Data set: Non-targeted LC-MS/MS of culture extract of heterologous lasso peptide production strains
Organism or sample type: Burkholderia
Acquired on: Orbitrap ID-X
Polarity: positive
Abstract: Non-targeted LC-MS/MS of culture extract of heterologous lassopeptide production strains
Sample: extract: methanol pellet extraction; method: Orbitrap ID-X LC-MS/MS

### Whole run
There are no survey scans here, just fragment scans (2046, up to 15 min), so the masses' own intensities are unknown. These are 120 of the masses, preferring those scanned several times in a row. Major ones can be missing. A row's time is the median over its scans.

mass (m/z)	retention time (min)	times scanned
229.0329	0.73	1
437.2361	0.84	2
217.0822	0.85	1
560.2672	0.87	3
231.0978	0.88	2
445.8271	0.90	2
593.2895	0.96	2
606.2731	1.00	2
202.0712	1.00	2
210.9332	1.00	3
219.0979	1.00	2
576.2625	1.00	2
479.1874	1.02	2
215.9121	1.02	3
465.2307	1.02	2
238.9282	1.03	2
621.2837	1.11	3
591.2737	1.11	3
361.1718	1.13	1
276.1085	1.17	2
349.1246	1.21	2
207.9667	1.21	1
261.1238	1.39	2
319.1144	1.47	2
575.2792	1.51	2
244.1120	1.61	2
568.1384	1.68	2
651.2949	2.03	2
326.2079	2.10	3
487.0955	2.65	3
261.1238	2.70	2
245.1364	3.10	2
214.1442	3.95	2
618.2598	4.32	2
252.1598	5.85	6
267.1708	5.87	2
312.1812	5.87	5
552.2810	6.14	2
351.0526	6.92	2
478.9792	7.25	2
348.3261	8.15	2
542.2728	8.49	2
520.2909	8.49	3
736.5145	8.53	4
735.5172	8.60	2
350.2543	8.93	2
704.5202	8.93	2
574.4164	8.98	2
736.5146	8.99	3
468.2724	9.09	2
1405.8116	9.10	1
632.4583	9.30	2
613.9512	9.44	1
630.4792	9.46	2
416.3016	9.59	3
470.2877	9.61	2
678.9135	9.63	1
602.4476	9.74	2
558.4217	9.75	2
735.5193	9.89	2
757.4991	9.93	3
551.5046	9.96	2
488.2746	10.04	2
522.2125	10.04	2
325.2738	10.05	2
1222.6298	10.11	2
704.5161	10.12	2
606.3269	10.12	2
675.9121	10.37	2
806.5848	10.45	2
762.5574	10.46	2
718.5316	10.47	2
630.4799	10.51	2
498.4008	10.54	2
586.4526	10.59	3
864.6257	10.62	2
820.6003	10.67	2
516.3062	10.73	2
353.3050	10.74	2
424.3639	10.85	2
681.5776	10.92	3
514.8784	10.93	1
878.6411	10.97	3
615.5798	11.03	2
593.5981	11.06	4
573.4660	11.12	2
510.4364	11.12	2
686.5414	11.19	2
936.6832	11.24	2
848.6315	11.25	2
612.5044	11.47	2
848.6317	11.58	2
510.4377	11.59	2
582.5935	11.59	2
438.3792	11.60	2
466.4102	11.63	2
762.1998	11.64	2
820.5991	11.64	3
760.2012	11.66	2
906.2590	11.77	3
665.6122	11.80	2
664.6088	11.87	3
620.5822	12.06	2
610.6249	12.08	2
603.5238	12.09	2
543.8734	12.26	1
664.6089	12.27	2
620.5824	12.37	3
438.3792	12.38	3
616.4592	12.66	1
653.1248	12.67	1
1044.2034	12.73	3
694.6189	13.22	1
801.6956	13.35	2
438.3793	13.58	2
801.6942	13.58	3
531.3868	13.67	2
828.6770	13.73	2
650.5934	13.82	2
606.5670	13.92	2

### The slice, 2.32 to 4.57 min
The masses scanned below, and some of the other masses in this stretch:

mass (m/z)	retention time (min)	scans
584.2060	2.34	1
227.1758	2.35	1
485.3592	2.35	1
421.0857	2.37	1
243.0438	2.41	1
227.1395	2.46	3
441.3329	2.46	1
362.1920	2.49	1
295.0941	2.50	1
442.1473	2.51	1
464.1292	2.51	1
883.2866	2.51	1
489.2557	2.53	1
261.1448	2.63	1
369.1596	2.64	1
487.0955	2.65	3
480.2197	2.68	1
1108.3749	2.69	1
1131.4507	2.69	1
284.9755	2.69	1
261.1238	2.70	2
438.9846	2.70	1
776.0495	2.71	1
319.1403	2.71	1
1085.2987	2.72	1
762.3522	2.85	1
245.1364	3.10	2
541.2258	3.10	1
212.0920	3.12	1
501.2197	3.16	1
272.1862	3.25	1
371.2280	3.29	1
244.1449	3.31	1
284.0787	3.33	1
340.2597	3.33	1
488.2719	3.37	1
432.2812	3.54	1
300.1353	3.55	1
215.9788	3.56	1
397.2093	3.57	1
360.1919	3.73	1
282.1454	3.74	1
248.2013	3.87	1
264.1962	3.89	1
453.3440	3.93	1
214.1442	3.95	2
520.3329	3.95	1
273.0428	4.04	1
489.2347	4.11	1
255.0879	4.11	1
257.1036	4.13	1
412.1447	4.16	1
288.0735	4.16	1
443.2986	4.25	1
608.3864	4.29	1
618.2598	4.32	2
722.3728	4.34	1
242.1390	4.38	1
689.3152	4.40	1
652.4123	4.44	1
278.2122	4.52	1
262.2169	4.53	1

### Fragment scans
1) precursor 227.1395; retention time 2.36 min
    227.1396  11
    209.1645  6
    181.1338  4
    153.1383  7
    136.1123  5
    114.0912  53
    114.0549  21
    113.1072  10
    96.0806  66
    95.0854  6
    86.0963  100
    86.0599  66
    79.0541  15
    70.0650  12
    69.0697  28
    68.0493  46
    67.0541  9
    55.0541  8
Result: Tentatively cyclo(L-Leu-L-4-Hyp), CC(C)CC1NC(=O)C2CC(O)CN2C1=O or a related isomer (C11H18N2O3, [M+H]+). Class: Carboxylic acids and derivatives.
Chance of each structure for C11H18N2O3 [M+H]+: cyclo(L-Leu-L-4-Hyp), CC(C)CC1NC(=O)C2CC(O)CN2C1=O: 41%; CC(C)CC1NC(=O)C2C(O)CCN2C1=O: 26%; CCC(C)C1NC(=O)C2C(O)CCN2C1=O: 5%; CCC(C)C1NC(=O)C2CCC(O)N2C1=O: 4%; CC(C)CC1N=C(O)C2CCC(O)N2C1=O: 3%; none of these: 21%
Annotated peaks: 227.1396: C11H19N2O3+ precursor; 181.1338: C10H17N2O+ loss of CH2O2; 153.1383: C9H17N2+ loss of C2H2O3; 136.1123: C9H14N+ loss of C2H5NO3; 114.0912: C6H12NO+; 114.0549: C5H8NO2+; 113.1072: C6H13N2+; 96.0806: C6H10N+; 95.0854: C7H11+; 86.0963: C5H12N+; 86.0599: C4H8NO+; 79.0541: C6H7+; 70.0650: C4H8N+; 69.0697: C5H9+; 68.0493: C4H6N+; 67.0541: C5H7+; 55.0541: C4H7+

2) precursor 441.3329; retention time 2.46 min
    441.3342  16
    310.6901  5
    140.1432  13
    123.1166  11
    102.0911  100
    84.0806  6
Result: C24H45N2O5+; most likely C24H44N2O5 as [M+H]+. No structure assigned.
Chance of each structure for C24H44N2O5 [M+H]+: CC1(C)CC(OC(=O)CCC(=O)OC2CC(C)(C)N(CCO)C(C)(C)C2)CC(C)(C)N1 (in silico): 16%; none of these: 84%
Annotated peaks: 441.3342: C24H45N2O5+ precursor; 140.1432: C9H18N+; 123.1166: C9H15+; 102.0911: C5H12NO+; 84.0806: C5H10N+

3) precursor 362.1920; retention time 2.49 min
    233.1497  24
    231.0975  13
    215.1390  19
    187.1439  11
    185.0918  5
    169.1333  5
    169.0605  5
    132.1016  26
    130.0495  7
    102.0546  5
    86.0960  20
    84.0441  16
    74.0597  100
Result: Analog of gamma-Glu-Thr-Gly (CC(O)C(NC(=O)CCC(N)C(=O)O)C(=O)NCC(=O)O); mass difference +56.0626, +C4H8. 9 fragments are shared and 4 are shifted. Ion C15H28N3O7+, neutral C15H27N3O7. The formula is firmer than the structure.
Annotated peaks: 233.1497: C10H21N2O4+; 231.0975: C9H15N2O5+; 215.1390: C10H19N2O3+; 185.0918: C8H13N2O3+; 169.1333: C9H17N2O+; 169.0605: C7H9N2O3+; 132.1016: C6H14NO2+; 130.0495: C5H8NO3+; 102.0546: C4H8NO2+; 84.0441: C4H6NO+; 74.0597: C3H8NO+

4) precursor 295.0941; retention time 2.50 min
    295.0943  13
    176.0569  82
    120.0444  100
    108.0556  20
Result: Composition C14H11N6O2+; not identified further. Class: Pteridines and derivatives.
Annotated peaks: 295.0943: C14H11N6O2+ precursor; 176.0569: C7H6N5O+; 120.0444: C7H6NO+; 108.0556: C5H6N3+

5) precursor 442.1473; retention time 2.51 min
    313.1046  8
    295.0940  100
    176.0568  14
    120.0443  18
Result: Best structure, with high confidence: folic acid, Nc1nc(=O)c2nc(CNc3ccc(C(=O)NC(CCC(=O)O)C(=O)O)cc3)cnc2[nH]1 (C19H19N7O6, [M+H]+). Class: Carboxylic acids and derivatives.
Chance of each structure for C19H19N7O6 [M+H]+: folic acid, Nc1nc(=O)c2nc(CNc3ccc(C(=O)NC(CCC(=O)O)C(=O)O)cc3)cnc2[nH]1: 98%; none of these: 2%
Annotated peaks: 313.1046: C14H13N6O3+; 295.0940: C14H11N6O2+ (*C(=O)c1ccc(NCc2cnc3[nH]c(N)nc(=O)c3n2)cc1); 176.0568: C7H6N5O+ (*Cc1cnc2[nH]c(N)nc(=O)c2n1); 120.0443: C7H6NO+

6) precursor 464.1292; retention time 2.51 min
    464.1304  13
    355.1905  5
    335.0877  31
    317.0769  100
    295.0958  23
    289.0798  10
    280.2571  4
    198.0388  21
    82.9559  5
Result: Comes out with scan 5, and together they fit one molecule, C19H19N7O6, as [M+H]+ there and [M+Na]+ here. [M+Na]+, C19H19N7O6, N=c1nc(O)c2nc(CNc3ccc(C(=O)NC(CCC(=O)O)C(=O)O)cc3)cnc2[nH]1, folic acid [level 2]

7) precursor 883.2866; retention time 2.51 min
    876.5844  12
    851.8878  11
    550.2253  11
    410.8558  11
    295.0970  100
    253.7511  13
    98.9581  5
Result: Elutes with scan 5, and together they fit one molecule, C19H19N7O6, as [M+H]+ there and [2M+H]+ here. [2M+H]+ of C19H19N7O6; best candidate, uncertain: folic acid, Nc1nc(=O)c2nc(CNc3ccc(C(=O)NC(CCC(=O)O)C(=O)O)cc3)cnc2[nH]1. Another ion of the same compound would help confirm this.

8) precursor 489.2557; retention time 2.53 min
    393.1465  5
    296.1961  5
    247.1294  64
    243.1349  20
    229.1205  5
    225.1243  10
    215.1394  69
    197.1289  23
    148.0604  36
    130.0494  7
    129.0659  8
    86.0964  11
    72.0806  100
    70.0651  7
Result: C21H37N4O9+; most likely C21H36N4O9 as [M+H]+. No structure assigned. Class: Polypeptides.
Chance of each structure for C21H36N4O9 [M+H]+: CC(C)CC(NC(=O)C(N)CCC(=O)O)C(=O)NC(C(=O)NC(CCC(=O)O)C(=O)O)C(C)C (in silico): 6%; CCC(C)C(NC(=O)C(N)CCC(=O)O)C(=O)NC(C(=O)NC(CCC(=O)O)C(=O)O)C(C)C (in silico): 4%; none of these: 90%
Annotated peaks: 296.1961: C15H26N3O3+; 247.1294: C10H19N2O5+; 243.1349: C11H19N2O4+; 215.1394: C10H19N2O3+; 197.1289: C10H17N2O2+; 148.0604: C5H10NO4+; 130.0494: C5H8NO3+; 129.0659: C5H9N2O2+; 86.0964: C5H12N+; 72.0806: C4H10N+; 70.0651: C4H8N+

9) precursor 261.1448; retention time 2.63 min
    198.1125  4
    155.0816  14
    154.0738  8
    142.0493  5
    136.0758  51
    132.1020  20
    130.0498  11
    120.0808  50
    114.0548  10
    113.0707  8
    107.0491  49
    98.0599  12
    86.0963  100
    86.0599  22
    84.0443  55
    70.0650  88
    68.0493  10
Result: Tentatively gamma-Glutamylleucine, CC(C)CC(NC(=O)CCC(N)C(=O)O)C(=O)O or a related isomer (C11H20N2O5, [M+H]+). Class: Carboxylic acids and derivatives.
Chance of each structure for C11H20N2O5 [M+H]+: gamma-Glutamylleucine, CC(C)CC(NC(=O)CCC(N)C(=O)O)C(=O)O: 22%; gamma-Glu-Ile, CCC(C)C(NC(=O)CCC(N)C(=O)O)C(=O)O: 5%; none of these: 73%
Annotated peaks: 198.1125: C10H16NO3+ loss of CH5NO2; 155.0816: C7H11N2O2+; 142.0493: C6H8NO3+; 136.0758: C8H10NO+; 132.1020: C6H14NO2+; 130.0498: C5H8NO3+; 120.0808: C8H10N+; 114.0548: C5H8NO2+; 113.0707: C5H9N2O+; 107.0491: C7H7O+; 98.0599: C5H8NO+; 86.0963: C5H12N+; 86.0599: C4H8NO+; 84.0443: C4H6NO+; 70.0650: C4H8N+; 68.0493: C4H6N+

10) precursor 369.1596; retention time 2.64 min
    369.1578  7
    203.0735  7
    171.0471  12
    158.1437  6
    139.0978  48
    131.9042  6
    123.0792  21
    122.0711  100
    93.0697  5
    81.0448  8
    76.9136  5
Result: Low-mass fragments fit 139.0978 C6H11N4+, 122.0711 C6H8N3+, 81.0448 C4H5N2+. Candidate ion formulas, none certain: C16H25N4O4S+ 0.19.

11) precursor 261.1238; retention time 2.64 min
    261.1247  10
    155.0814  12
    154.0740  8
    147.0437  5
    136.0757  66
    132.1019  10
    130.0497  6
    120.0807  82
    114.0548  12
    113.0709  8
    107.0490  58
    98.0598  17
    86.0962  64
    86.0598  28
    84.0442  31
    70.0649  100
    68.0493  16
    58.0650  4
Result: C14H17N2O3+; most likely C14H16N2O3 as [M+H]+. No structure assigned. Class: Carboxylic acids and derivatives.
Chance of each structure for C14H16N2O3 [M+H]+: cyclo(Phe-4-Hyp), O=C1C(Cc2ccccc2)N=C(O)C2CC(O)CN12: 28%; cyclo(tyrosyl-prolyl), O=C1NC(Cc2ccc(O)cc2)C(=O)N2CCCC12: 25%; cyclo(-L-Phe-D-6-Hyp), O=C1C(Cc2ccccc2)N=C(O)C2(O)CCCN12: 12%; none of these: 35%
Annotated peaks: 261.1247: C14H17N2O3+ precursor; 155.0814: C7H11N2O2+; 147.0437: C9H7O2+; 136.0757: C8H10NO+; 130.0497: C5H8NO3+; 120.0807: C8H10N+; 114.0548: C5H8NO2+; 113.0709: C5H9N2O+; 107.0490: C7H7O+; 98.0598: C5H8NO+; 86.0962: C5H12N+; 86.0598: C4H8NO+; 84.0442: C4H6NO+; 70.0649: C4H8N+; 68.0493: C4H6N+; 58.0650: C3H8N+

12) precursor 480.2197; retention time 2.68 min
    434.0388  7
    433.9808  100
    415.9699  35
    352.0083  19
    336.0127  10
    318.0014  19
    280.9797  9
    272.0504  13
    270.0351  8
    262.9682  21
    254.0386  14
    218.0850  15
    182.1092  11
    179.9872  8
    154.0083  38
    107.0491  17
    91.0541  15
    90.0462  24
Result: Low-mass fragments fit 107.0491 C7H7O+, 91.0541 C7H7+. Possible markers: 91.0541 (benzyl or tropylium).

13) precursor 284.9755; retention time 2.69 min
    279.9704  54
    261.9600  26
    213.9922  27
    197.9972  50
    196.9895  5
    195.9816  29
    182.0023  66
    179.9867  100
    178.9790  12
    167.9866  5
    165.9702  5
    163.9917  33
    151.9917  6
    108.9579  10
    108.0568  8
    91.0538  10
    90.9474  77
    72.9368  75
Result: Likely inorganic or metal-containing ion.

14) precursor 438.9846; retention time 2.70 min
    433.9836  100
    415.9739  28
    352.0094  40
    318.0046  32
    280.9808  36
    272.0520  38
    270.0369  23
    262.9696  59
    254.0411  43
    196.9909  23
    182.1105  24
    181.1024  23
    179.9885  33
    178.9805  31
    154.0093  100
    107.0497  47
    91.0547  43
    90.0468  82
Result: Low-mass fragments fit 107.0497 C7H7O+, 91.0547 C7H7+. Possible markers: 91.0547 (benzyl or tropylium).

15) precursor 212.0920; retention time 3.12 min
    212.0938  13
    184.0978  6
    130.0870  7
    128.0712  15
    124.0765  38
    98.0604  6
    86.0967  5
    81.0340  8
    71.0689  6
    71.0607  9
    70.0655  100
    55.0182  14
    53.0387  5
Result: Best ion formula, uncertain: C10H14NO4+.
Annotated peaks: 212.0938: C10H14NO4+ precursor; 130.0870: C6H12NO2+ loss of C4H2O2; 128.0712: C6H10NO2+ loss of C4H4O2; 124.0765: C7H10NO+ loss of C3H4O3; 98.0604: C5H8NO+; 81.0340: C5H5O+; 70.0655: C4H8N+; 55.0182: C3H3O+; 53.0387: C4H5+

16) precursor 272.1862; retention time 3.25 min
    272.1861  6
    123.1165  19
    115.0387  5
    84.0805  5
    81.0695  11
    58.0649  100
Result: C14H26NO4+; most likely C14H25NO4 as [M+H]+. No structure assigned. Class: Fatty Acyls.
Chance of each structure for C14H25NO4 [M+H]+: COC(=O)CCC(=O)OC1CC(C)(C)NC(C)(C)C1: 25%; CC1(C)CC(OC(=O)CCCC(=O)O)CC(C)(C)N1: 23%; CC(CC(=O)OC1CC(C)(C)NC(C)(C)C1)C(=O)O: 4%; none of these: 48%
Annotated peaks: 272.1861: C14H26NO4+ precursor; 123.1165: C9H15+; 115.0387: C5H7O3+; 84.0805: C5H10N+; 81.0695: C6H9+; 58.0649: C3H8N+

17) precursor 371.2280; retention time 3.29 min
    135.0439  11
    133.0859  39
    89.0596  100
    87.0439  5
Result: Octaethylene glycol, OCCOCCOCCOCCOCCOCCOCCOCCO or a close isomer (C16H34O9, [M+H]+). Class: Organooxygen compounds.
Chance of each structure for C16H34O9 [M+H]+: Octaethylene glycol, OCCOCCOCCOCCOCCOCCOCCOCCO: 45%; none of these: 55%
Annotated peaks: 135.0439: C8H7O2+; 89.0596: C4H9O2+; 87.0439: C4H7O2+

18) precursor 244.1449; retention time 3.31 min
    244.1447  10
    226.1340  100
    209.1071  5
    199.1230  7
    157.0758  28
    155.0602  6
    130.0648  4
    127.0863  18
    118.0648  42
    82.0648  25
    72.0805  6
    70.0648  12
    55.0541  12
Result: C14H18N3O+; most likely C14H17N3O as [M+H]+. No structure assigned. Class: Indoles and derivatives.
Chance of each structure for C14H17N3O [M+H]+: OC(C1=NCCCCN1)c1c[nH]c2ccccc12 (in silico): 13%; none of these: 87%
Annotated peaks: 244.1447: C14H18N3O+ precursor; 226.1340: C14H16N3+ loss of H2O; 209.1071: C14H13N2+ loss of H2O + NH3; 199.1230: C13H15N2+ loss of CH3NO; 157.0758: C10H9N2+ loss of C4H9NO; 155.0602: C10H7N2+ loss of C4H11NO; 130.0648: C9H8N+; 127.0863: C6H11N2O+; 118.0648: C8H8N+; 82.0648: C5H8N+; 72.0805: C4H10N+; 70.0648: C4H8N+; 55.0541: C4H7+

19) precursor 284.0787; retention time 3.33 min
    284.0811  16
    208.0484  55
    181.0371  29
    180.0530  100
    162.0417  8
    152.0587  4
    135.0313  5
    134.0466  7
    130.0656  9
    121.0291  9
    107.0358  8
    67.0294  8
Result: C13H10N5O3+; most likely C13H9N5O3 as [M+H]+. No structure assigned.

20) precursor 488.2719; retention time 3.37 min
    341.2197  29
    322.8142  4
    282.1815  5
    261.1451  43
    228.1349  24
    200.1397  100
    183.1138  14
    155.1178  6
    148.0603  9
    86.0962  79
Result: C21H38N5O8+; most likely C21H37N5O8 as [M+H]+. No structure assigned.
Annotated peaks: 282.1815: C14H24N3O3+; 261.1451: C11H21N2O5+; 228.1349: C10H18N3O3+; 200.1397: C9H18N3O2+; 155.1178: C8H15N2O+; 148.0603: C5H10NO4+; 86.0962: C5H12N+

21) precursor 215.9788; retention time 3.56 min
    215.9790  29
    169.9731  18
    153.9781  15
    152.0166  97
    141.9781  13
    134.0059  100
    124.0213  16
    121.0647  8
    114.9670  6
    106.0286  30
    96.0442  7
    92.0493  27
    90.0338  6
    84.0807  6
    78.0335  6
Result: Level 2: 2-Benzothiazolesulfonic acid | C7H5NO3S2 | [M+H]+ | c1ccc2sc(S(=O)(=O)O)nc2c1. Compound class: Benzothiazoles.
Annotated peaks: 215.9790: C7H6NO3S2+ precursor; 169.9731: C6H4NOS2+ loss of CH2O2; 153.9781: C6H4NS2+ loss of CH2O3; 152.0166: C7H6NOS+ loss of O2S; 141.9781: C5H4NS2+ loss of C2H2O3; 134.0059: C7H4NS+ (*c1nc2ccccc2s1); 124.0213: C6H6NS+ loss of CO3S; 114.9670: C4H3S2+; 106.0286: C6H4NO+; 96.0442: C5H6NO+; 92.0493: C6H6N+; 90.0338: C6H4N+; 78.0335: C5H4N+

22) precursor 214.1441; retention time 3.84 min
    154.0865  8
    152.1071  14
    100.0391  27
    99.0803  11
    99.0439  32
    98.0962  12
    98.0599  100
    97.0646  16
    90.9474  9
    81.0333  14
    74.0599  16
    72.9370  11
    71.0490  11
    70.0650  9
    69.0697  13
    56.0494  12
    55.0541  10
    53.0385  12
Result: Composition C11H20NO3+; not identified further.
Annotated peaks: 154.0865: C8H12NO2+ loss of C3H8O; 152.1071: C9H14NO+ loss of C2H6O2; 100.0391: C4H6NO2+; 99.0803: C6H11O+; 99.0439: C5H7O2+; 98.0962: C6H12N+; 98.0599: C5H8NO+; 97.0646: C6H9O+; 81.0333: C5H5O+; 74.0599: C3H8NO+; 71.0490: C4H7O+; 70.0650: C4H8N+; 69.0697: C5H9+; 56.0494: C3H6N+; 55.0541: C4H7+; 53.0385: C4H5+

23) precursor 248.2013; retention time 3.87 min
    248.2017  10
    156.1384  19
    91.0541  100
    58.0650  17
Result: C16H26NO+; most likely C16H26NO as [M]+. No structure assigned.
Chance of each structure for C16H26NO [M]+: CC(=O)CCCCC[N+](C)(C)Cc1ccccc1 (in silico): 23%; none of these: 77%
Annotated peaks: 248.2017: C16H26NO+ precursor; 156.1384: C9H18NO+ loss of C7H8; 91.0541: C7H7+; 58.0650: C3H8N+

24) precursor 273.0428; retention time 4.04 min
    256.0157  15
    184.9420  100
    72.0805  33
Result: Precursor loses NH3 to 256.0157. Low-mass fragments fit 72.0805 C4H10N+.

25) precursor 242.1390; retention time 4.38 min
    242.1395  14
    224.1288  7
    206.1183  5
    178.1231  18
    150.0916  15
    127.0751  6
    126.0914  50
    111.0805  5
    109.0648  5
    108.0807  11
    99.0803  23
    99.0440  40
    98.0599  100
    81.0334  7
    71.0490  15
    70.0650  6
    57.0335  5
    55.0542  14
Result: C12H20NO4+; most likely C12H19NO4 as [M+H]+. No structure assigned.
Annotated peaks: 242.1395: C12H20NO4+ precursor; 224.1288: C12H18NO3+ loss of H2O; 206.1183: C12H16NO2+ loss of 2 H2O; 178.1231: C11H16NO+ loss of CH2O2 + H2O; 150.0916: C9H12NO+ loss of C3H8O3; 127.0751: C7H11O2+; 126.0914: C7H12NO+; 111.0805: C7H11O+; 109.0648: C7H9O+; 108.0807: C7H10N+; 99.0803: C6H11O+; 99.0440: C5H7O2+; 98.0599: C5H8NO+; 81.0334: C5H5O+; 71.0490: C4H7O+; 70.0650: C4H8N+; 57.0335: C3H5O+; 55.0542: C4H7+

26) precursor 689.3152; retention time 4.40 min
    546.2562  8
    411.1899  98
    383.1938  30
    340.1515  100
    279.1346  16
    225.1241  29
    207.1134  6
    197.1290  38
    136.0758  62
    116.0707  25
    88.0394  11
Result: C32H45N6O11+; most likely C32H44N6O11 as [M+H]+. No structure assigned.
Annotated peaks: 546.2562: C26H36N5O8+; 225.1241: C11H17N2O3+; 207.1134: C11H15N2O2+; 197.1290: C10H17N2O2+; 136.0758: C8H10NO+; 116.0707: C5H10NO2+; 88.0394: C3H6NO2+

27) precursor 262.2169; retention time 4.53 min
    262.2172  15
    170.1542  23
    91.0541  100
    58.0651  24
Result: Composition C17H28NO+; not identified further. Class: Benzene and substituted derivatives.
Annotated peaks: 262.2172: C17H28NO+ precursor; 170.1542: C10H20NO+ loss of C7H8; 91.0541: C7H7+; 58.0651: C3H8N+

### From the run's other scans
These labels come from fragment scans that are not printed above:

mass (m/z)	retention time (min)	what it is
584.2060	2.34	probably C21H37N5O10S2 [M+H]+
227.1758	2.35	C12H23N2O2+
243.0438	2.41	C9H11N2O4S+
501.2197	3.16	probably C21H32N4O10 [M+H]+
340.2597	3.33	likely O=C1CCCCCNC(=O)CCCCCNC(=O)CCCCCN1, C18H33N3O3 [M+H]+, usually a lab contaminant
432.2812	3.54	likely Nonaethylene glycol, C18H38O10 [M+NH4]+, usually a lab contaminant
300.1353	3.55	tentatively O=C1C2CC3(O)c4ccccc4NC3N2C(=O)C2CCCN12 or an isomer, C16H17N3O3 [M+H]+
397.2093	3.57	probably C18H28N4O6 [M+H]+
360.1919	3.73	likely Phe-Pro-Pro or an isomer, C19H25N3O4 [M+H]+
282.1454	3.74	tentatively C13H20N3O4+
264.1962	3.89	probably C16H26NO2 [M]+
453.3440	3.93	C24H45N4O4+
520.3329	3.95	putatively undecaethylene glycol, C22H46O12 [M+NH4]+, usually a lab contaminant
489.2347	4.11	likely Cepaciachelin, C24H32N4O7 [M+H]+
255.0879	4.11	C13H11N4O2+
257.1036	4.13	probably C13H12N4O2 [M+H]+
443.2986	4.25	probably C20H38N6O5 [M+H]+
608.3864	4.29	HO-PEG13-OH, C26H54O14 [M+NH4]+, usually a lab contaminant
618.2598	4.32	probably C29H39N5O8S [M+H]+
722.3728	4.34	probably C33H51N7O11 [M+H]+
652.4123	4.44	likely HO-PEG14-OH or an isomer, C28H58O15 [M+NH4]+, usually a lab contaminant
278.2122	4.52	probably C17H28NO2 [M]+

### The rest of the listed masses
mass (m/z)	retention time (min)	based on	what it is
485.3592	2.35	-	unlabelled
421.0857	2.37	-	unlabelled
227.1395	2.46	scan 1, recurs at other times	tentatively cyclo(L-Leu-L-4-Hyp) or an isomer, C11H18N2O3 [M+H]+ (perhaps background, or a peak's tail)
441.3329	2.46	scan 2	probably C24H44N2O5 [M+H]+
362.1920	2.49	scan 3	C15H28N3O7+
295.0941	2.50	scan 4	C14H11N6O2+
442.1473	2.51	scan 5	folic acid, C19H19N7O6 [M+H]+
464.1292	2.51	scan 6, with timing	probably [M+Na]+ of the molecule that gives 442.1473 (folic acid)
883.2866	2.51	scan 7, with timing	probably [2M+H]+ of the molecule that gives 442.1473 (folic acid)
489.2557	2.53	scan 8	probably C21H36N4O9 [M+H]+
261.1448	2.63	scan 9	tentatively gamma-Glutamylleucine or an isomer, C11H20N2O5 [M+H]+
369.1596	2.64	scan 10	unlabelled
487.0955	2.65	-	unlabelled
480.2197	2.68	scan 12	unlabelled
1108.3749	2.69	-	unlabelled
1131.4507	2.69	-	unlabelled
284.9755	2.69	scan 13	probably an inorganic or metal-containing ion
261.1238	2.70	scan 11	probably C14H16N2O3 [M+H]+
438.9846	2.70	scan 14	unlabelled
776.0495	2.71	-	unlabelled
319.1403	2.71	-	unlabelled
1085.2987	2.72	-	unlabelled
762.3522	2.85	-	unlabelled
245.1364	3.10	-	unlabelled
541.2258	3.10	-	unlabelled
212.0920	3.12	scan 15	tentatively C10H14NO4+
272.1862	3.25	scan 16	probably C14H25NO4 [M+H]+
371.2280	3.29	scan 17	Octaethylene glycol or an isomer, C16H34O9 [M+H]+, usually a lab contaminant
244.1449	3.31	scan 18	probably C14H17N3O [M+H]+
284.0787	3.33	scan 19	probably C13H9N5O3 [M+H]+
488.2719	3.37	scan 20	probably C21H37N5O8 [M+H]+
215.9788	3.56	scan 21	putatively 2-Benzothiazolesulfonic acid, C7H5NO3S2 [M+H]+, usually a lab contaminant
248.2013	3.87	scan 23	probably C16H26NO [M]+
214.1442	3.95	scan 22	C11H20NO3+
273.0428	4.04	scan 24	unlabelled
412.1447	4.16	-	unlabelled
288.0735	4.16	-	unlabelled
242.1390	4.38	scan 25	probably C12H19NO4 [M+H]+
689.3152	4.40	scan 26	probably C32H44N6O11 [M+H]+
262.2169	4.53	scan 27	C17H28NO+

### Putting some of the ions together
- At 2.51 min, 3 masses probably come from one molecule, folic acid (C19H19N7O6): 442.1473 [M+H]+, 464.1292 [M+Na]+ and 883.2866 [2M+H]+.